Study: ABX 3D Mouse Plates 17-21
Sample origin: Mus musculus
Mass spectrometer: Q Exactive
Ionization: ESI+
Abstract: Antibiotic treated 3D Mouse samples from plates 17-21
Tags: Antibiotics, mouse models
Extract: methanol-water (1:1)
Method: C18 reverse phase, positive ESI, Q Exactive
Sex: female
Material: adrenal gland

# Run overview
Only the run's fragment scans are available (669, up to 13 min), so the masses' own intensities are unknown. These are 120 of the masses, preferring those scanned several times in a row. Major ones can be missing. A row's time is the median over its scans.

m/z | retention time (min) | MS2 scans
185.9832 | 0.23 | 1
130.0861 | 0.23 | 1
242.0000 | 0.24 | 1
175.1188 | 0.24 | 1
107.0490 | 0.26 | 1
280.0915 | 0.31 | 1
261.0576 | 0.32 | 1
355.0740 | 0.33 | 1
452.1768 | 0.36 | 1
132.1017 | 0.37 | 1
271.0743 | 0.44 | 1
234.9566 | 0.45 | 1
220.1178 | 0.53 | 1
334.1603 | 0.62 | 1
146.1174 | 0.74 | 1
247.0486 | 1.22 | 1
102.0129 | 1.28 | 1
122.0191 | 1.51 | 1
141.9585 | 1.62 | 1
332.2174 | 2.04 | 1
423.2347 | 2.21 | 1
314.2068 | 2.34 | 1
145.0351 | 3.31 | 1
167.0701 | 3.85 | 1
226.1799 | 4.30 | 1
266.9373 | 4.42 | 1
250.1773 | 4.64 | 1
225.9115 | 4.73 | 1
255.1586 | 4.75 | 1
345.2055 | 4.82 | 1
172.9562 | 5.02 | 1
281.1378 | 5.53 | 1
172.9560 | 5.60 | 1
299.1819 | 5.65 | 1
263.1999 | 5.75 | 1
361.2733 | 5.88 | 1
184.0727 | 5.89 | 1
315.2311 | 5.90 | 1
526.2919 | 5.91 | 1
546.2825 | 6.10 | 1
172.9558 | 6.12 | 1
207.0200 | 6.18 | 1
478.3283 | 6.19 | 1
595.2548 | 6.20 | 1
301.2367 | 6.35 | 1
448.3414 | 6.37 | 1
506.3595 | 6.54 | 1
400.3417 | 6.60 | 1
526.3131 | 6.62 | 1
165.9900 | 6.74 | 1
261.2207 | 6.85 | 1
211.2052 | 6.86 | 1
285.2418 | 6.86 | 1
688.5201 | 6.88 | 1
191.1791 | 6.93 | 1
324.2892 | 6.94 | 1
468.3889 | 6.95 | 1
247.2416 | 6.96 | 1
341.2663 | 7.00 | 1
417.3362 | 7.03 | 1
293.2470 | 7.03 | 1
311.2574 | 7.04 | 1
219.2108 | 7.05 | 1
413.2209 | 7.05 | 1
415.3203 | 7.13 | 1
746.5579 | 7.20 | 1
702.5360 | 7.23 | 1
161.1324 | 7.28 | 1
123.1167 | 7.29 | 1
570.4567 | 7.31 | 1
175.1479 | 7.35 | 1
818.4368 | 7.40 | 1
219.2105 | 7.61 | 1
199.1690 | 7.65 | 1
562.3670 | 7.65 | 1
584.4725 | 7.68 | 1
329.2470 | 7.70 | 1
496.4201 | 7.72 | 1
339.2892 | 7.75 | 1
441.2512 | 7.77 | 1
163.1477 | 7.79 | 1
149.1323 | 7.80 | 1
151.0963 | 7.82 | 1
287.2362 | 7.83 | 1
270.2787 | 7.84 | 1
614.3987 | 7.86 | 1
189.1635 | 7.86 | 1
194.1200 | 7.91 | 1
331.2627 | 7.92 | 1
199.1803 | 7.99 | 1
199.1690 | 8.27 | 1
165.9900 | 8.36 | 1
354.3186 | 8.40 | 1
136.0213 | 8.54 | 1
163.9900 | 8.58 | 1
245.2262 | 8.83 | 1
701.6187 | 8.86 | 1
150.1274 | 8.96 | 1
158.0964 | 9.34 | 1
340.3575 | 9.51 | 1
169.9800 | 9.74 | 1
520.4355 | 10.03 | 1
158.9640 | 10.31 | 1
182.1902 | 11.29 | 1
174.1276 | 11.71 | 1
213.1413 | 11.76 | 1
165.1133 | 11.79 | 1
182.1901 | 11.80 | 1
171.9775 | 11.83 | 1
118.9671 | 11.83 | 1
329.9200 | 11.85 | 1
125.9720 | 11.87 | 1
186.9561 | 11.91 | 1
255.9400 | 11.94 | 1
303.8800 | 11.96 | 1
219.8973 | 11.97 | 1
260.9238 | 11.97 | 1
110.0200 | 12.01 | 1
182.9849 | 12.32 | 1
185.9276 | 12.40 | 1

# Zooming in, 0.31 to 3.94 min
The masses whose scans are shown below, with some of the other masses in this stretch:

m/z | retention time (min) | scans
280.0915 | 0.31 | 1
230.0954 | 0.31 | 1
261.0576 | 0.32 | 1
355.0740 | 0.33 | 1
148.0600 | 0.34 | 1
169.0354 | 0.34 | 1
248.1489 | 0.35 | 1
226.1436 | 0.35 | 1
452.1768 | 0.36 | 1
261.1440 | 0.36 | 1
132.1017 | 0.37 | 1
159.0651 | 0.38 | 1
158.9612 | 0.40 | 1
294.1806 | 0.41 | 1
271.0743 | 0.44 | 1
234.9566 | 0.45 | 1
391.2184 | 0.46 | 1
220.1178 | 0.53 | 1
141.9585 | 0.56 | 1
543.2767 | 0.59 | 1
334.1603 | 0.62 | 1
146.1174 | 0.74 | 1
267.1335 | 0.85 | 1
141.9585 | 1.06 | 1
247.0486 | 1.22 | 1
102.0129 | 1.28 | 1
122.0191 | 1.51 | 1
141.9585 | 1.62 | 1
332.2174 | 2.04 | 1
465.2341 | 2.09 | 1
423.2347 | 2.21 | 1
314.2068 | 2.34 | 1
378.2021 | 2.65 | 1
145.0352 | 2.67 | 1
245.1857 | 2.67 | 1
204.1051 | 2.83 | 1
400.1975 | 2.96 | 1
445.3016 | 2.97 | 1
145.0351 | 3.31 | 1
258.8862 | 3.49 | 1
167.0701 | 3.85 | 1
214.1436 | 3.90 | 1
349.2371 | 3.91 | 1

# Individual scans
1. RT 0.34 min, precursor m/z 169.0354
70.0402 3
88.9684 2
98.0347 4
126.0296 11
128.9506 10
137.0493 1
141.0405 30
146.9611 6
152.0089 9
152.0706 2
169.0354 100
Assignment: Assigned ions: 141.0405 C4H5N4O2+, 126.0296 C4H4N3O2+, 98.0347 C3H4N3O+. [M+H]+ of C5H4N4O3, probably Uric acid, O=c1[nH]c(=O)c2[nH]c(O)nc2[nH]1. Estimated probability 0.87. Class: Imidazopyrimidines.
Candidates for C5H4N4O3 [M+H]+, with the chance of each:
  Uric acid, O=c1[nH]c(=O)c2[nH]c(O)nc2[nH]1, p=87%
  2,4-dihydro-1H-pyrazolo[4,3-d]pyrimidine-3,5,7-trione, O=c1[nH]c(=O)c2[nH][nH]c(=O)c2[nH]1, p=3%
  other, p=10%

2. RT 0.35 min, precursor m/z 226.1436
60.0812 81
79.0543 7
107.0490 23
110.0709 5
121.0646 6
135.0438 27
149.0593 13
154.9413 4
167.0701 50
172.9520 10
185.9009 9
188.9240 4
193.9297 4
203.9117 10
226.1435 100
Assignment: Fragments: 167.0701 C9H11O3+, 149.0593 C9H9O2+, 107.0490 C7H7O+, 60.0812 C3H10N+. Likely formula C12H20NO3 ([M]+, ion C12H20NO3+). Estimated probability 0.90.
Candidates for C12H20NO3 [M]+, with the chance of each:
  COc1cc(C(O)C[N+](C)(C)C)ccc1O (in silico), p=17%
  COc1ccc(C(O)C[N+](C)(C)C)cc1O (in silico), p=5%
  other, p=78%

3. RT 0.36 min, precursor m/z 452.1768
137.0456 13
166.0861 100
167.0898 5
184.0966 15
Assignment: Ranked ion formulas (unconfirmed): C19H26N5O8+, score 0.54. The first would be C19H25N5O8 as [M+H]+. Fragments with one fitting formula: 137.0456 C5H5N4O+.

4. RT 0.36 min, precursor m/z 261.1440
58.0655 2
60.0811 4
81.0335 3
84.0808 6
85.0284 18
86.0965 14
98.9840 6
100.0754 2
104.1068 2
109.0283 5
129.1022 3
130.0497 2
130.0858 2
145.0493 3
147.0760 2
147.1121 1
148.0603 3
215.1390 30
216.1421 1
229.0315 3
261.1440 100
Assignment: Assigned ions: 215.1390 C10H19N2O3+, 85.0284 C4H5O2+. Ion formula C11H21N2O5+; adduct and structure open. Estimated probability 1.00.

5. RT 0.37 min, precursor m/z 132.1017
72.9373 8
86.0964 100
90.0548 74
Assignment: Assigned product ions: 90.0548 C3H8NO2+, 86.0964 C5H12N+. Tentatively Leucine, CC(C)CC(N)C(=O)O or a related isomer (C6H13NO2, [M+H]+). Estimated probability 0.55. Class: Carboxylic acids and derivatives.

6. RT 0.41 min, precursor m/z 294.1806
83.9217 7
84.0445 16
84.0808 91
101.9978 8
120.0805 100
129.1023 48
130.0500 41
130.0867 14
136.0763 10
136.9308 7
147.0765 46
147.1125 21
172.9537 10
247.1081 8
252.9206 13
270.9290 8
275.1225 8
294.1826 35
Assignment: Ion formula C15H24N3O3+; adduct and structure open. Estimated probability 1.00. Class: Carboxylic acids and derivatives.

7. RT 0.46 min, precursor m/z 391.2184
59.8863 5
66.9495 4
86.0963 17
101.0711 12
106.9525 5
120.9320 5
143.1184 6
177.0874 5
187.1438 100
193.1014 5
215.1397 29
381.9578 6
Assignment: Fragments: 215.1397 C10H19N2O3+, 187.1438 C9H19N2O2+, 101.0711 C4H9N2O+, 86.0963 C5H12N+. Likely formula C16H30N4O7 ([M+H]+, ion C16H31N4O7+). Estimated probability 0.95. Class: Polypeptides.

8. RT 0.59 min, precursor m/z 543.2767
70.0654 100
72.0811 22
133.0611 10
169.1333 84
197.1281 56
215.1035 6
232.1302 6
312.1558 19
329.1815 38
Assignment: Assigned product ions: 329.1815 C14H25N4O5+, 312.1558 C14H22N3O5+, 197.1281 C10H17N2O2+, 169.1333 C9H17N2O+, 72.0811 C4H10N+, 70.0654 C4H8N+. Likely formula C23H38N6O9 ([M+H]+, ion C23H39N6O9+). Estimated probability 1.00. Class: Polypeptides.
Candidates for C23H38N6O9 [M+H]+, with the chance of each:
  CC(C)C(N)C(=O)NC(CC(=O)O)C(=O)N1CCCC1C(=O)NC(C(=O)NC(CC(N)=O)C(=O)O)C(C)C (in silico), p=20%
  other, p=80%

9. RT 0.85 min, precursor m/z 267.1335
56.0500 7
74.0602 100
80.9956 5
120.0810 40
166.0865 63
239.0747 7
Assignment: [M+H]+ of C13H18N2O4: H-Thr-Phe-OH, CC(O)C(N)C(=O)NC(Cc1ccccc1)C(=O)O, or an isomer much like it. Estimated probability 0.92. Class: Carboxylic acids and derivatives.

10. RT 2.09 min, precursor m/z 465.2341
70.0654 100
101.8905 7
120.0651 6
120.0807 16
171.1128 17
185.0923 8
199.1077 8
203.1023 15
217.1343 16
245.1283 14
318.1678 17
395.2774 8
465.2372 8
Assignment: Fragment formulas: 171.1128 C8H15N2O2+, 70.0654 C4H8N+. Likely formula C22H32N4O7 ([M+H]+, ion C22H33N4O7+). Estimated probability 0.96. Class: Polypeptides.
Candidates for C22H32N4O7 [M+H]+, with the chance of each:
  CC(O)C(NC(=O)C(NC(=O)C1CCCN1C(=O)C(N)Cc1ccccc1)C(C)O)C(=O)O (in silico), p=21%
  other, p=79%

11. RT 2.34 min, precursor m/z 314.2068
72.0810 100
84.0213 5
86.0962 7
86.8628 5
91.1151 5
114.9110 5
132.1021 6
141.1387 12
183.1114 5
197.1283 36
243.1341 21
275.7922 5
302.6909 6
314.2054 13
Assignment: Ion formula C15H28N3O4+; adduct and structure open. Estimated probability 0.99.

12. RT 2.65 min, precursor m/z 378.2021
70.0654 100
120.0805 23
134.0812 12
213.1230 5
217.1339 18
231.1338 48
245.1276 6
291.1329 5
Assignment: Likely formula C19H27N3O5 ([M+H]+, ion C19H28N3O5+). Estimated probability 0.99.

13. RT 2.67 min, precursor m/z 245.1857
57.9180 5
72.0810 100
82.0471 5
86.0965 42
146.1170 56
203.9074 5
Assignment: Likely formula C12H24N2O3 ([M+H]+, ion C12H25N2O3+). Estimated probability 0.98. Class: Carboxylic acids and derivatives.

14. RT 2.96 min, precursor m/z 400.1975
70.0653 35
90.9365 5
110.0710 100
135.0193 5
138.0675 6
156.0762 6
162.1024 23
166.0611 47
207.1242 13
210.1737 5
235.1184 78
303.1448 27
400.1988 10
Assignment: Fragments: 235.1184 C11H15N4O2+, 110.0710 C5H8N3+. Likely O=C(O)C(Cc1ccccc1)NC(=O)C(Cc1cnc[nH]1)NC(=O)C1CCCN1 or a close isomer (C20H25N5O4, [M+H]+). Estimated probability 0.79.

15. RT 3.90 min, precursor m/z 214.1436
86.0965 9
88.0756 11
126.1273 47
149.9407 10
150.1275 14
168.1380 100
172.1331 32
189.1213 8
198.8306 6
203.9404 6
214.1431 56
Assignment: Likely formula C11H19NO3 ([M+H]+, ion C11H20NO3+). Estimated probability 0.95. Class: Carboxylic acids and derivatives.
Candidates for C11H19NO3 [M+H]+, with the chance of each:
  4-methyl-2-[[(Z)-4-oxopent-2-en-2-yl]amino]pentanoic acid, CC(=O)C=C(C)NC(CC(C)C)C(=O)O, p=30%
  CCC(C)C(NC(C)=CC(C)=O)C(=O)O (in silico), p=3%
  other, p=67%

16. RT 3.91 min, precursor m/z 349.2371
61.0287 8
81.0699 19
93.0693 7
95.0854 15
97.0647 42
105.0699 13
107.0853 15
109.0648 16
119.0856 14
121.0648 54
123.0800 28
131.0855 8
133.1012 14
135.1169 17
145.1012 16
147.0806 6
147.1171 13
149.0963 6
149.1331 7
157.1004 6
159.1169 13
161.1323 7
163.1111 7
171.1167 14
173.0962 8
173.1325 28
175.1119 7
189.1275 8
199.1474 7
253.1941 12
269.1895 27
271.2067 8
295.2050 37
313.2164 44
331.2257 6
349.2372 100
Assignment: Fragment formulas: 313.2164 C21H29O2+, 295.2050 C21H27O+, 121.0648 C8H9O+, 97.0647 C6H9O+. Tentatively 20beta-dihydrocorticosterone, CC12CCC(=O)C=C1CCC1C2C(O)CC2(C)C(C(O)CO)CCC12 (C21H32O4, [M+H]+). Estimated probability 0.52. Class: Steroids and steroid derivatives.
Candidates for C21H32O4 [M+H]+, with the chance of each:
  20beta-dihydrocorticosterone, CC12CCC(=O)C=C1CCC1C2C(O)CC2(C)C(C(O)CO)CCC12, p=52%
  CC12CCC3C(CCC4=CC(=O)CC(O)C43C)C1CCC2C(O)CO, p=5%
  other, p=43%

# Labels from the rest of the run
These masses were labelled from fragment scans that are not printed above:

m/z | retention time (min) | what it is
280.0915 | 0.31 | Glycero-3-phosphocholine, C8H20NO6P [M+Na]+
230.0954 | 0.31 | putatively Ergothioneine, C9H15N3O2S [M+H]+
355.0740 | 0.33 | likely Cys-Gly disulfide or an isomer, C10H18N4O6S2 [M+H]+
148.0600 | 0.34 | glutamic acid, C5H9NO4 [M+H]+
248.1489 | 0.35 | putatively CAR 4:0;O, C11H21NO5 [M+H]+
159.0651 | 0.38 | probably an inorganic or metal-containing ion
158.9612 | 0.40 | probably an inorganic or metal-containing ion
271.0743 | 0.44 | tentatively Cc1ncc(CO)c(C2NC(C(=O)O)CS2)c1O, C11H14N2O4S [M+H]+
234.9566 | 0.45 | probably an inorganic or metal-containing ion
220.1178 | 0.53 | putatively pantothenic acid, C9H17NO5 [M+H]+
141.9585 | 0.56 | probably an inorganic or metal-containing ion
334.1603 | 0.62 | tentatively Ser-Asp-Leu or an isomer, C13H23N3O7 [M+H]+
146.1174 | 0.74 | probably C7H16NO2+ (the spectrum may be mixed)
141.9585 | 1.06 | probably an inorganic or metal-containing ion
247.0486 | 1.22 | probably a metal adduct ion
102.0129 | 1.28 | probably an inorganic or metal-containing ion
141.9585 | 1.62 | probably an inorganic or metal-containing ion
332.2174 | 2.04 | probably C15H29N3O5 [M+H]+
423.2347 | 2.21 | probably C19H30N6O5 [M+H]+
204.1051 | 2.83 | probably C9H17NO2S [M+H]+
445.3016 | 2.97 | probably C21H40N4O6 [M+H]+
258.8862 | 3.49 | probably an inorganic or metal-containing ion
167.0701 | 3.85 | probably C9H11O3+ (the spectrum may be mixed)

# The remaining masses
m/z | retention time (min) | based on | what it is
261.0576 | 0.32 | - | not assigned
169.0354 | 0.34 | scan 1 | likely Uric acid, C5H4N4O3 [M+H]+
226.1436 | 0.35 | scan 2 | probably C12H20NO3 [M]+
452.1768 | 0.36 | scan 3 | not assigned
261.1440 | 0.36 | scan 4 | C11H21N2O5+
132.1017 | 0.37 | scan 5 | tentatively Leucine or an isomer, C6H13NO2 [M+H]+
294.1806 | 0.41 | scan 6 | C15H24N3O3+
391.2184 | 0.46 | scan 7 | probably C16H30N4O7 [M+H]+
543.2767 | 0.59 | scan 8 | probably C23H38N6O9 [M+H]+
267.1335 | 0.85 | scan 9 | H-Thr-Phe-OH or an isomer, C13H18N2O4 [M+H]+
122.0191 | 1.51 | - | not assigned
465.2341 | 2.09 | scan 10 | probably C22H32N4O7 [M+H]+
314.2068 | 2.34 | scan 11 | C15H28N3O4+
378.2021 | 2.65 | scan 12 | probably C19H27N3O5 [M+H]+
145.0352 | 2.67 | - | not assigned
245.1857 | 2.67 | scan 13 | probably C12H24N2O3 [M+H]+
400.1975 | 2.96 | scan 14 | likely O=C(O)C(Cc1ccccc1)NC(=O)C(Cc1cnc[nH]1)NC(=O)C1CCCN1 or an isomer, C20H25N5O4 [M+H]+
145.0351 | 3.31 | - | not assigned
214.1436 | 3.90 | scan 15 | probably C11H19NO3 [M+H]+
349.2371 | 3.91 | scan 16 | tentatively 20beta-dihydrocorticosterone, C21H32O4 [M+H]+